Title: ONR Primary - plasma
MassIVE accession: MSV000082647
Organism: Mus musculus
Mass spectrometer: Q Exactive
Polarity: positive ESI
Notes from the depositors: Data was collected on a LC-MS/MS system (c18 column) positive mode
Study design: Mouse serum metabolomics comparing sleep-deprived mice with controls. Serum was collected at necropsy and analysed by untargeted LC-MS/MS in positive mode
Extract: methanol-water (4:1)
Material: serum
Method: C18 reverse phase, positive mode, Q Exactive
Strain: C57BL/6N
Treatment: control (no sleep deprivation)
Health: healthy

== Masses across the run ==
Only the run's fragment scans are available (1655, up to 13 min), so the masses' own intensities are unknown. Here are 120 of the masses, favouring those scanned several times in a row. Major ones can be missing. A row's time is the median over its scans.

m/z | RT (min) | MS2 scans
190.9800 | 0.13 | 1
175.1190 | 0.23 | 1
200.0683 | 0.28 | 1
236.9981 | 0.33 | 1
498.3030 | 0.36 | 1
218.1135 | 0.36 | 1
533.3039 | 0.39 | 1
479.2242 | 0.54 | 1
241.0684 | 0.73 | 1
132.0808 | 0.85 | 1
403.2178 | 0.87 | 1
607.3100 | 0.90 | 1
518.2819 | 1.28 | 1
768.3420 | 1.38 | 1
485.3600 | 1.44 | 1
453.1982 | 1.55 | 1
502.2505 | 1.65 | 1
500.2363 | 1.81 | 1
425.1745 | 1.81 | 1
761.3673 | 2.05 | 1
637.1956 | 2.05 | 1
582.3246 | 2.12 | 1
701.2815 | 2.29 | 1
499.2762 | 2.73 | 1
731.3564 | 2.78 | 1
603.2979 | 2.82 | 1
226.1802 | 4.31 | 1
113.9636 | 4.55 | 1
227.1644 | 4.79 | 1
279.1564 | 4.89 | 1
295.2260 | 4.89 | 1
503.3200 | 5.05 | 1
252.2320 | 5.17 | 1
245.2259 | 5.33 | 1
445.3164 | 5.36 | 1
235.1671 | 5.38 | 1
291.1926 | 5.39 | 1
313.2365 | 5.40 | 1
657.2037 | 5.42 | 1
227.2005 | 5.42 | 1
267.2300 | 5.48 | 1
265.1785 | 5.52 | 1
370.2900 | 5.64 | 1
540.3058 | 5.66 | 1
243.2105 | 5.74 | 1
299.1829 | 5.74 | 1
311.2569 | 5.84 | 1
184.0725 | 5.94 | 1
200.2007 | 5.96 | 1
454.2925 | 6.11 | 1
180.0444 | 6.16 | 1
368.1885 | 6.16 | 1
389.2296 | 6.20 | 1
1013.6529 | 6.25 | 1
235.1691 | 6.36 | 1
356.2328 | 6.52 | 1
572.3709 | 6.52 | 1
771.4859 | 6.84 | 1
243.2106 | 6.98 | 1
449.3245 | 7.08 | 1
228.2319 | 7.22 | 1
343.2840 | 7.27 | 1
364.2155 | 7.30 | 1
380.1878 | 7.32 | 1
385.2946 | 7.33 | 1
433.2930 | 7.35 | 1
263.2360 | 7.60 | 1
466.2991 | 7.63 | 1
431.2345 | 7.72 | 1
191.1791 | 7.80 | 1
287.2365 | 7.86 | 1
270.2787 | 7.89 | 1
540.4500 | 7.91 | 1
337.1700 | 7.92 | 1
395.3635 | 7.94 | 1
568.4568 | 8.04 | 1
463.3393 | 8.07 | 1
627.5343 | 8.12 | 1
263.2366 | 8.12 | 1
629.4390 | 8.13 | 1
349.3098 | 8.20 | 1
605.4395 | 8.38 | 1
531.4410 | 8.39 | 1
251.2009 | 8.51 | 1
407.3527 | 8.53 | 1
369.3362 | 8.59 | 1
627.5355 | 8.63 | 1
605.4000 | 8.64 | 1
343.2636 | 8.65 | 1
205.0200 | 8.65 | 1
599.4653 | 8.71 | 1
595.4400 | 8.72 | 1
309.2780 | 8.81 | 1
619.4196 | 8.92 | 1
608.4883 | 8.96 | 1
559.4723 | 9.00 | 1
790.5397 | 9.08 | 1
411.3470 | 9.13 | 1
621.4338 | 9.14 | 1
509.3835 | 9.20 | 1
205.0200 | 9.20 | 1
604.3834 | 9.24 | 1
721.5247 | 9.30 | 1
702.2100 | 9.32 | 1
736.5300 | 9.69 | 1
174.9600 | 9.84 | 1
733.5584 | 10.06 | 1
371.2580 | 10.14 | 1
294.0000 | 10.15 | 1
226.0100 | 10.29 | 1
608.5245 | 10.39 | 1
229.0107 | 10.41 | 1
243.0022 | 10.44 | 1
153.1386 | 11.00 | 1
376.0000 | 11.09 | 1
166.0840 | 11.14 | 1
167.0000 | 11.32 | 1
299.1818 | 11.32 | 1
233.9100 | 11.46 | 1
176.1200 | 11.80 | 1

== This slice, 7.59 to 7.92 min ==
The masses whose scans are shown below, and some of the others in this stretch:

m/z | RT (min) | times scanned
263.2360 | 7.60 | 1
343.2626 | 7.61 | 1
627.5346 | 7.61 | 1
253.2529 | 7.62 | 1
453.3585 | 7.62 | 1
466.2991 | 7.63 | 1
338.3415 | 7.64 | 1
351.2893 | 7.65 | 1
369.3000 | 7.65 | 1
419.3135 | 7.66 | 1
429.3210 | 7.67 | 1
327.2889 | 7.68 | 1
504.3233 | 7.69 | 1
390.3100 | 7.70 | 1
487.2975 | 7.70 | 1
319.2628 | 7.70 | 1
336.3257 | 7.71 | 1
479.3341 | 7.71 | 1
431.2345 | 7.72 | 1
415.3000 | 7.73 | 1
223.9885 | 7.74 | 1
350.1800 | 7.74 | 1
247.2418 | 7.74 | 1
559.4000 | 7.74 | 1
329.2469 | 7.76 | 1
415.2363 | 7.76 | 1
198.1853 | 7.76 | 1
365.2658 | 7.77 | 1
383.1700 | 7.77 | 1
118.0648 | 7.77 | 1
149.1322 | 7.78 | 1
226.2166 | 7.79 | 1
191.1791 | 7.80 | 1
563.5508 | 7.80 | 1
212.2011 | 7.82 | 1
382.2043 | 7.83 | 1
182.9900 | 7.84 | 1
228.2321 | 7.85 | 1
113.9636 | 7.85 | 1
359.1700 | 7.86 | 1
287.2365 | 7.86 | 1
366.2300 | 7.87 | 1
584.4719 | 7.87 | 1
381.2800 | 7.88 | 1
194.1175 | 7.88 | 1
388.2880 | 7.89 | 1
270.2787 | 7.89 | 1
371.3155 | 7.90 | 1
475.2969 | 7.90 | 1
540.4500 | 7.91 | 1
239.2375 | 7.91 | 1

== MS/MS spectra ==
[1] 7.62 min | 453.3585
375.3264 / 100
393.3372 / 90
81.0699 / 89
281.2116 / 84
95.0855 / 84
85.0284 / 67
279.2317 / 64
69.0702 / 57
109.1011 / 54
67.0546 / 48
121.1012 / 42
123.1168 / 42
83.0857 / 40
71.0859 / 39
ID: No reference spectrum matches. No confident formula. Neutral losses: C2H4O2 to 393.3372. Fragments with one fitting formula: 123.1168 C9H15+, 121.1012 C9H13+, 109.1011 C8H13+, 95.0855 C7H11+, 85.0284 C4H5O2+, 83.0857 C6H11+, 81.0699 C6H9+, 71.0859 C5H11+, 69.0702 C5H9+, 67.0546 C5H7+.

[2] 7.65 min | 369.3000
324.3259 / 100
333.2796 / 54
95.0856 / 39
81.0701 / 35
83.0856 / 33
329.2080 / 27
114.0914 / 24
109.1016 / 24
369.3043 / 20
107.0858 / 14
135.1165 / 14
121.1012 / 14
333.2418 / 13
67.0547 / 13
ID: Composition C22H41O4+; not identified further.
Fragment ions:
- 67.0547 C5H7+
- 81.0701 C6H9+
- 83.0856 C6H11+
- 95.0856 C7H11+
- 107.0858 C8H11+
- 109.1016 C8H13+
- 121.1012 C9H13+
- 135.1165 C10H15+
- 333.2796 C22H37O2+ loss of 2 H2O
- 369.3043 C22H41O4+ (precursor)

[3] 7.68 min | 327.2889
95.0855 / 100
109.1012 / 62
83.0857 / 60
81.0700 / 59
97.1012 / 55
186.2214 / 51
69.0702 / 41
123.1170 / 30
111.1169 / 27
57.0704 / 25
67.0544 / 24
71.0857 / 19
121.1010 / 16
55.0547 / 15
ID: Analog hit: MG 18:1 | [M+H-H2O]+ | delta -12.0000 | -C. 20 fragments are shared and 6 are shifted. Ion formula C20H39O3+. The link is tentative.
Fragment ions:
- 55.0547 C4H7+
- 57.0704 C4H9+
- 67.0544 C5H7+
- 69.0702 C5H9+
- 71.0857 C5H11+
- 81.0700 C6H9+
- 83.0857 C6H11+
- 95.0855 C7H11+
- 97.1012 C7H13+
- 109.1012 C8H13+
- 111.1169 C8H15+
- 121.1010 C9H13+
- 123.1170 C9H15+

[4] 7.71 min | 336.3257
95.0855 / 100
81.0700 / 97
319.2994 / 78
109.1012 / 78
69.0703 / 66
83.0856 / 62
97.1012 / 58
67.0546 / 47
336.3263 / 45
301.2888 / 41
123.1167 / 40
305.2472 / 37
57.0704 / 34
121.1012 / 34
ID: Composition C22H42NO+; not identified further.
Fragment ions:
- 57.0704 C4H9+
- 67.0546 C5H7+
- 69.0703 C5H9+
- 81.0700 C6H9+
- 83.0856 C6H11+
- 95.0855 C7H11+
- 97.1012 C7H13+
- 109.1012 C8H13+
- 121.1012 C9H13+
- 123.1167 C9H15+
- 301.2888 C22H37+ loss of H2O + NH3
- 319.2994 C22H39O+ loss of NH3
- 336.3263 C22H42NO+ (precursor)

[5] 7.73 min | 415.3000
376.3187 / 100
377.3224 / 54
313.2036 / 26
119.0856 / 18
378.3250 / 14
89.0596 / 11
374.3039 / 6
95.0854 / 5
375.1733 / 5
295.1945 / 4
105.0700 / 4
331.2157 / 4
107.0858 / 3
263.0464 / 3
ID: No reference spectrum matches. No confident formula. Fragments with one fitting formula: 119.0856 C9H11+, 89.0596 C4H9O2+.

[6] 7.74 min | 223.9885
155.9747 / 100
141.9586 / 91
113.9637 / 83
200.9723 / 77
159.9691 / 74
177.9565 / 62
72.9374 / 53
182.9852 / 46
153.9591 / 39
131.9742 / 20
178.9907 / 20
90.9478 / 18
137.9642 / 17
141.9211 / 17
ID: Likely inorganic or metal-containing ion.

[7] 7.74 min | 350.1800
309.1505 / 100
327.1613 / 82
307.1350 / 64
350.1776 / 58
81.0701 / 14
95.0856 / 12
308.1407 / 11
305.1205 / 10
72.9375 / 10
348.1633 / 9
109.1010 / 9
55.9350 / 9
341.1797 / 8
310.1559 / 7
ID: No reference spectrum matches. No confident formula. Fragments with one fitting formula: 109.1010 C8H13+, 95.0856 C7H11+, 81.0701 C6H9+.

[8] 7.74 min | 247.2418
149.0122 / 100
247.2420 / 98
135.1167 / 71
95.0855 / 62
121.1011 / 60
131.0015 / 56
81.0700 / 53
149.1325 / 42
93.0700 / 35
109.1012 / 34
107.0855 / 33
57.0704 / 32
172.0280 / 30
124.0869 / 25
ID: Composition C18H31+; not identified further.
Fragment ions:
- 57.0704 C4H9+
- 81.0700 C6H9+
- 93.0700 C7H9+
- 95.0855 C7H11+
- 107.0855 C8H11+
- 109.1012 C8H13+
- 121.1011 C9H13+
- 135.1167 C10H15+
- 149.1325 C11H17+ loss of C7H14
- 247.2420 C18H31+ (precursor)

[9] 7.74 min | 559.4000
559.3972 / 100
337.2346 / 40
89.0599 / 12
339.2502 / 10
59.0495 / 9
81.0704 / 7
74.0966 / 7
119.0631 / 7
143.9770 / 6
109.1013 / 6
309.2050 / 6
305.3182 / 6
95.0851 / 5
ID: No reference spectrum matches. No confident formula. Fragments with one fitting formula: 109.1013 C8H13+, 95.0851 C7H11+, 89.0599 C4H9O2+, 81.0704 C6H9+, 74.0966 C4H12N+, 59.0495 C3H7O+.

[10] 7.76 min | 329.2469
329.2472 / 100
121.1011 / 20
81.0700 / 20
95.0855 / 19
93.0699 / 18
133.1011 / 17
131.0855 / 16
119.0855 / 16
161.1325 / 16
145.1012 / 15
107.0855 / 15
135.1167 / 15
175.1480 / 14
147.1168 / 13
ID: Composition C22H33O2+; not identified further. Class: Fatty Acyls.
Fragment ions:
- 81.0700 C6H9+
- 93.0699 C7H9+
- 95.0855 C7H11+
- 107.0855 C8H11+
- 119.0855 C9H11+
- 121.1011 C9H13+
- 131.0855 C10H11+
- 133.1011 C10H13+
- 135.1167 C10H15+
- 145.1012 C11H13+
- 147.1168 C11H15+
- 161.1325 C12H17+
- 175.1480 C13H19+
- 329.2472 C22H33O2+ (precursor)

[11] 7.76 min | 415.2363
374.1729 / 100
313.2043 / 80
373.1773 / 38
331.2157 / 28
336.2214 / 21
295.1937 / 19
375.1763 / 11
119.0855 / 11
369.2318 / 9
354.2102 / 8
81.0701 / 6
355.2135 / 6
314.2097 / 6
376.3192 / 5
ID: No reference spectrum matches. No confident formula. Fragments with one fitting formula: 119.0855 C9H11+, 81.0701 C6H9+.

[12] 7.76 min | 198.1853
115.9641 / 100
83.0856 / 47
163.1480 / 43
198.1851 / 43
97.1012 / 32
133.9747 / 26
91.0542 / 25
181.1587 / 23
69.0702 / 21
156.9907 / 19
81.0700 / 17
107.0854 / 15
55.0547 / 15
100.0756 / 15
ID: Composition C12H24NO+; not identified further.
Fragment ions:
- 55.0547 C4H7+
- 69.0702 C5H9+
- 81.0700 C6H9+
- 83.0856 C6H11+
- 91.0542 C7H7+
- 97.1012 C7H13+
- 100.0756 C5H10NO+ loss of C7H14
- 107.0854 C8H11+
- 163.1480 C12H19+ loss of H2O + NH3
- 181.1587 C12H21O+ loss of NH3
- 198.1851 C12H24NO+ (precursor)

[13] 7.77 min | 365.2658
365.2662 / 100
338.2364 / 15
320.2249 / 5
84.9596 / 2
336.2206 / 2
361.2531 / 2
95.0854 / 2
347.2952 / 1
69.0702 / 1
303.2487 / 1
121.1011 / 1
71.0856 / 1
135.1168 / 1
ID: Composition C20H38NaO4+; not identified further. Another ion of the same compound would help confirm this.

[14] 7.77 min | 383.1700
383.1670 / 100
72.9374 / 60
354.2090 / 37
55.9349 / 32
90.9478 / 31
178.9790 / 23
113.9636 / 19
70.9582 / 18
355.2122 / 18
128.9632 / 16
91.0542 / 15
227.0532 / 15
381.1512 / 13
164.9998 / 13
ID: Likely iron adduct ion: FeC13H33N3O6+. This scan alone may not settle the call.

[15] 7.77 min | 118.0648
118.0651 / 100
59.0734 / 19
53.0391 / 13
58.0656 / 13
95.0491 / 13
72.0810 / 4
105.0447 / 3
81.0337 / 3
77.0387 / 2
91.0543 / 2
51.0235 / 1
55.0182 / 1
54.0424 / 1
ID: Composition C8H8N+; not identified further.

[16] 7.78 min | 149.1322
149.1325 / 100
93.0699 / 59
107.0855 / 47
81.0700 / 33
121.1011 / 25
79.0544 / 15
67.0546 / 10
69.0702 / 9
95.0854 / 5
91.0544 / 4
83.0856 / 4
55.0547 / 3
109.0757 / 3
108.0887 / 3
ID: Composition C11H17+; not identified further.
Fragment ions:
- 55.0547 C4H7+ loss of C7H10
- 67.0546 C5H7+ loss of C6H10
- 69.0702 C5H9+ loss of C6H8
- 79.0544 C6H7+ loss of C5H10
- 81.0700 C6H9+ loss of C5H8
- 83.0856 C6H11+ loss of C5H6
- 91.0544 C7H7+ loss of C4H10
- 93.0699 C7H9+ loss of C4H8
- 95.0854 C7H11+ loss of C4H6
- 107.0855 C8H11+ loss of C3H6
- 121.1011 C9H13+ loss of C2H4
- 149.1325 C11H17+ (precursor)

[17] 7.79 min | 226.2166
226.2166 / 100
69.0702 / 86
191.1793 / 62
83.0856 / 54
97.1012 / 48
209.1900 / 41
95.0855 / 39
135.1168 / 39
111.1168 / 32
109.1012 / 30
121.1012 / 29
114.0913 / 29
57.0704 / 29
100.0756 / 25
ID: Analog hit: FA 18:1 amide | [M+H]+ | delta -56.0626 | -C4H8. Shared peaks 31, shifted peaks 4. Formula C14H27NO, [M+H]+. Probably C4H8 fewer (shorter chain); the site is not known.
Fragment ions:
- 57.0704 C4H9+
- 69.0702 C5H9+
- 83.0856 C6H11+
- 95.0855 C7H11+
- 97.1012 C7H13+
- 100.0756 C5H10NO+
- 109.1012 C8H13+
- 111.1168 C8H15+
- 114.0913 C6H12NO+
- 121.1012 C9H13+
- 191.1793 C14H23+ loss of H2O + NH3
- 209.1900 C14H25O+ loss of NH3
- 226.2166 C14H28NO+ (precursor)

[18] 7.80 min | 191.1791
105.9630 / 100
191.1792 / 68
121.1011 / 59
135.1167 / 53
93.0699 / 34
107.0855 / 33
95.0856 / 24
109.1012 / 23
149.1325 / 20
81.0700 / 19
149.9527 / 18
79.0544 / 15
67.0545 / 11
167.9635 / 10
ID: Composition C14H23+; not identified further. Possibly formed in the source.
Fragment ions:
- 67.0545 C5H7+
- 79.0544 C6H7+
- 81.0700 C6H9+
- 93.0699 C7H9+ loss of C7H14
- 95.0856 C7H11+ loss of C7H12
- 107.0855 C8H11+ loss of C6H12
- 109.1012 C8H13+ loss of C6H10
- 121.1011 C9H13+ loss of C5H10
- 135.1167 C10H15+ loss of C4H8
- 149.1325 C11H17+ loss of C3H6
- 191.1792 C14H23+ (precursor)

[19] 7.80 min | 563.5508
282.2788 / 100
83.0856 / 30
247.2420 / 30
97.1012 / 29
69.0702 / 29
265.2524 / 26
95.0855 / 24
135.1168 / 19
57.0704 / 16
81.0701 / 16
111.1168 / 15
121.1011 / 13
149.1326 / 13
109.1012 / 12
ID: Composition C36H71N2O2+; not identified further. Class: Fatty Acyls.
Fragment ions:
- 57.0704 C4H9+
- 69.0702 C5H9+
- 81.0701 C6H9+
- 83.0856 C6H11+
- 95.0855 C7H11+
- 97.1012 C7H13+
- 109.1012 C8H13+
- 111.1168 C8H15+
- 121.1011 C9H13+
- 135.1168 C10H15+
- 149.1326 C11H17+
- 247.2420 C18H31+
- 265.2524 C18H33O+
- 282.2788 C18H36NO+

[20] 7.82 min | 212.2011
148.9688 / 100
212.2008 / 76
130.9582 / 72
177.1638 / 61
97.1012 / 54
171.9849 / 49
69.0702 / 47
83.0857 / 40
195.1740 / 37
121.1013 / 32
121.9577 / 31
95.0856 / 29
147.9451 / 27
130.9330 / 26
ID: Composition C13H26NO+; not identified further. This scan alone may not settle the call.
Fragment ions:
- 69.0702 C5H9+
- 83.0857 C6H11+
- 95.0856 C7H11+
- 97.1012 C7H13+
- 177.1638 C13H21+ loss of H2O + NH3
- 195.1740 C13H23O+ loss of NH3
- 212.2008 C13H26NO+ (precursor)

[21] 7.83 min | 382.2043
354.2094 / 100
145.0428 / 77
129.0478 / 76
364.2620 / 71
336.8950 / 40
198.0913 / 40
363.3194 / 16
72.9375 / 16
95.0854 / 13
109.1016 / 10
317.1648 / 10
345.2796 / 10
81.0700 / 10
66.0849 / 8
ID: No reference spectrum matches. No confident formula. Neutral losses: CO to 354.2094. Fragments with one fitting formula: 109.1016 C8H13+, 95.0854 C7H11+, 81.0700 C6H9+.

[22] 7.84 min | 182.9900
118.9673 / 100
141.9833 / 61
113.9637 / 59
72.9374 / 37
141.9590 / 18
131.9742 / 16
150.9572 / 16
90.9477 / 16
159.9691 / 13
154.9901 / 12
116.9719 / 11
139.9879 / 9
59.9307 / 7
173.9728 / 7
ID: Likely inorganic or metal-containing ion.

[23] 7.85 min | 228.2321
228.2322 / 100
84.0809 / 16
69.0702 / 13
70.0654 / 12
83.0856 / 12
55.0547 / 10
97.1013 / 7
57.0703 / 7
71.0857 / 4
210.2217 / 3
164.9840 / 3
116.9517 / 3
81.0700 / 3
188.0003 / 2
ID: Composition C14H30NO+; not identified further.
Fragment ions:
- 55.0547 C4H7+
- 57.0703 C4H9+
- 69.0702 C5H9+
- 70.0654 C4H8N+
- 71.0857 C5H11+
- 81.0700 C6H9+
- 83.0856 C6H11+
- 84.0809 C5H10N+
- 97.1013 C7H13+
- 210.2217 C14H28N+ loss of H2O
- 228.2322 C14H30NO+ (precursor)

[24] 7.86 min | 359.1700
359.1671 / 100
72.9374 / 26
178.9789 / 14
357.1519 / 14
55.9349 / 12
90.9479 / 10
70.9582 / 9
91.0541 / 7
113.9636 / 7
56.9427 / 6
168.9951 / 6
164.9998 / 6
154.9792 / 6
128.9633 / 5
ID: Likely iron adduct ion: FeC17H35O2S+. This scan alone may not settle the call.

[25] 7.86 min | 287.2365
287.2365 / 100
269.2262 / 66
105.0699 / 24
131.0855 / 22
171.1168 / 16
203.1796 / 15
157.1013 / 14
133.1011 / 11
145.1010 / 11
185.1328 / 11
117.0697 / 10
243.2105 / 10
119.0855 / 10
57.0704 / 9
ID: C20H31O+; most likely C20H32O2 as [M+H-H2O]+. No structure assigned.
Fragment ions:
- 57.0704 C4H9+
- 105.0699 C8H9+
- 117.0697 C9H9+
- 119.0855 C9H11+
- 131.0855 C10H11+
- 133.1011 C10H13+
- 145.1010 C11H13+
- 157.1013 C12H13+
- 171.1168 C13H15+
- 185.1328 C14H17+
- 203.1796 C15H23+ loss of C5H8O
- 243.2105 C18H27+ loss of C2H4O
- 269.2262 C20H29+ loss of H2O
- 287.2365 C20H31O+ (precursor)

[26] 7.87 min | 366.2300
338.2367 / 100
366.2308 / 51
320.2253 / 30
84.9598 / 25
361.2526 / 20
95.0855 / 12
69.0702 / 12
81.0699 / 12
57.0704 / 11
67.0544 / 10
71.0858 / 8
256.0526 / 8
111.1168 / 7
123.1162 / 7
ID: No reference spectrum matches. Candidate ion formulas, none certain: C17H36NO5S+ 0.27. Neutral losses: CH2O2 to 320.2253. Fragments with one fitting formula: 123.1162 C9H15+, 111.1168 C8H15+, 95.0855 C7H11+, 81.0699 C6H9+, 71.0858 C5H11+, 69.0702 C5H9+, 67.0544 C5H7+, 57.0704 C4H9+.

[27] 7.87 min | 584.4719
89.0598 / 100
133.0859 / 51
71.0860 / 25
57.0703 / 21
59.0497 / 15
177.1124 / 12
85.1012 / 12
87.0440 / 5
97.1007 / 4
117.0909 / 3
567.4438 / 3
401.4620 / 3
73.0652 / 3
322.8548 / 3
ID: Tentatively CCCCCCCCCCCCCCOCCOCCOCCOCCOCCOCCOCCOCCO or a related isomer (C30H62O9, [M+NH4]+). Class: Organooxygen compounds.
Fragment ions:
- 57.0703 C4H9+
- 59.0497 C3H7O+
- 71.0860 C5H11+
- 85.1012 C6H13+
- 87.0440 C4H7O2+
- 89.0598 C4H9O2+
- 97.1007 C7H13+
- 133.0859 C6H13O3+
- 177.1124 C8H17O4+

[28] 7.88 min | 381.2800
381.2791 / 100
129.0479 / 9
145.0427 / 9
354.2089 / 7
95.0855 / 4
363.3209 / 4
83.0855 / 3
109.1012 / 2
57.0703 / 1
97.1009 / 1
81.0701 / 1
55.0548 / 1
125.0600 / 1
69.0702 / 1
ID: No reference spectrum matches. No confident formula. Fragments with one fitting formula: 125.0600 C7H9O2+, 109.1012 C8H13+, 97.1009 C7H13+, 95.0855 C7H11+, 83.0855 C6H11+, 81.0701 C6H9+, 69.0702 C5H9+, 57.0703 C4H9+, 55.0548 C4H7+.

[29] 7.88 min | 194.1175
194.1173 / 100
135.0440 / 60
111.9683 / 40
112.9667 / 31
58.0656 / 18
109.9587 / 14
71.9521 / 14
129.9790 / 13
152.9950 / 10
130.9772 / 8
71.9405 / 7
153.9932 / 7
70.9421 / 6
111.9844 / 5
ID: [M]+ of C11H16NO2; best candidate, uncertain: (4-carboxyphenyl)methyl-trimethylazanium, C[N+](C)(C)Cc1ccc(C(=O)O)cc1.

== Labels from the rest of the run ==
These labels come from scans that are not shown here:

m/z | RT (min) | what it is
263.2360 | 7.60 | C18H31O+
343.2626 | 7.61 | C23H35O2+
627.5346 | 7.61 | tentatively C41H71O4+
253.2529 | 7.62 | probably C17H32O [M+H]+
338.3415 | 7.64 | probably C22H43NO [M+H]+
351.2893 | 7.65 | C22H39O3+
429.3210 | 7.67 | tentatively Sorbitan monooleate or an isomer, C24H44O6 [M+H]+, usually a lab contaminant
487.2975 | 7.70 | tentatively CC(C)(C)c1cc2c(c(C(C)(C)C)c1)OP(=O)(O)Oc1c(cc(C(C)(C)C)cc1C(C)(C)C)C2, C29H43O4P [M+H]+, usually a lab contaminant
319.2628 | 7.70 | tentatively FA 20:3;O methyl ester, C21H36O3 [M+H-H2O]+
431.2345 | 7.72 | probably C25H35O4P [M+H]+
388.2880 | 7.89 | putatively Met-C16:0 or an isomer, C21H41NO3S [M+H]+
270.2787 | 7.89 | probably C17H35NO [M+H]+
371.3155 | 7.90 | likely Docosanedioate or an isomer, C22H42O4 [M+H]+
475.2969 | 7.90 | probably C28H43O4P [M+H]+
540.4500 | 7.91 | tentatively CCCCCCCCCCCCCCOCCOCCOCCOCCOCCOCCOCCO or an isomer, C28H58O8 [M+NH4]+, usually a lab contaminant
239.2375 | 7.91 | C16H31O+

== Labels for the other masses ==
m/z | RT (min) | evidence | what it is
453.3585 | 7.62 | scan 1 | no label
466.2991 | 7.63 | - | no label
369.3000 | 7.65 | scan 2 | C22H41O4+
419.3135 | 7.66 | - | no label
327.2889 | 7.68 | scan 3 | C20H39O3+
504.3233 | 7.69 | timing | probably [M+NH4]+ of the molecule that gives 487.2975 (C29H43O4P), usually a lab contaminant
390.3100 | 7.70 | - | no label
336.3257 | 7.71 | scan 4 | C22H42NO+
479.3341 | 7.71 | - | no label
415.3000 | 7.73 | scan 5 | no label
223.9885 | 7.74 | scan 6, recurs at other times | probably an inorganic or metal-containing ion (perhaps background, or a peak's tail)
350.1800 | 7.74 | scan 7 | no label
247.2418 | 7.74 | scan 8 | C18H31+
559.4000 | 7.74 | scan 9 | no label
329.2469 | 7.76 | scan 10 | C22H33O2+
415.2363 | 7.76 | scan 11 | no label
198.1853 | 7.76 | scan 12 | C12H24NO+
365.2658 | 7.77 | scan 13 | probably C20H38NaO4+
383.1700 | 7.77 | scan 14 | probably an iron adduct ion
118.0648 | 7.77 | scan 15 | probably C8H8N+
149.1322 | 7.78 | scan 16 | C11H17+
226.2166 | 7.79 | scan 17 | probably C14H27NO [M+H]+
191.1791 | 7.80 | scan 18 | C14H23+
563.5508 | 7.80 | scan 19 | C36H71N2O2+
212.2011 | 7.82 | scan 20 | probably C13H26NO+
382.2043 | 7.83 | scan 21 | no label
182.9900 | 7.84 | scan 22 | probably an inorganic or metal-containing ion
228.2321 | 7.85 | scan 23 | C14H30NO+
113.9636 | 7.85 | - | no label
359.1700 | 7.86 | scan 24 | probably an iron adduct ion
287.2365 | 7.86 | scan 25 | probably C20H32O2 [M+H-H2O]+
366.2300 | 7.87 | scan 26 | no label
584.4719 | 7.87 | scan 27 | tentatively CCCCCCCCCCCCCCOCCOCCOCCOCCOCCOCCOCCOCCO or an isomer, C30H62O9 [M+NH4]+, usually a lab contaminant
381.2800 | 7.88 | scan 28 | no label
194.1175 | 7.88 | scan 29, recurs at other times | tentatively (4-carboxyphenyl)methyl-trimethylazanium, C11H16NO2 [M]+, usually a lab contaminant (perhaps background, or a peak's tail)

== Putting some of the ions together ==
- At 7.70 min, 2 masses probably come from one molecule, tentatively CC(C)(C)c1cc2c(c(C(C)(C)C)c1)OP(=O)(O)Oc1c(cc(C(C)(C)C)cc1C(C)(C)C)C2 (C29H43O4P), usually a lab contaminant: 487.2975 [M+H]+ and 504.3233 [M+NH4]+.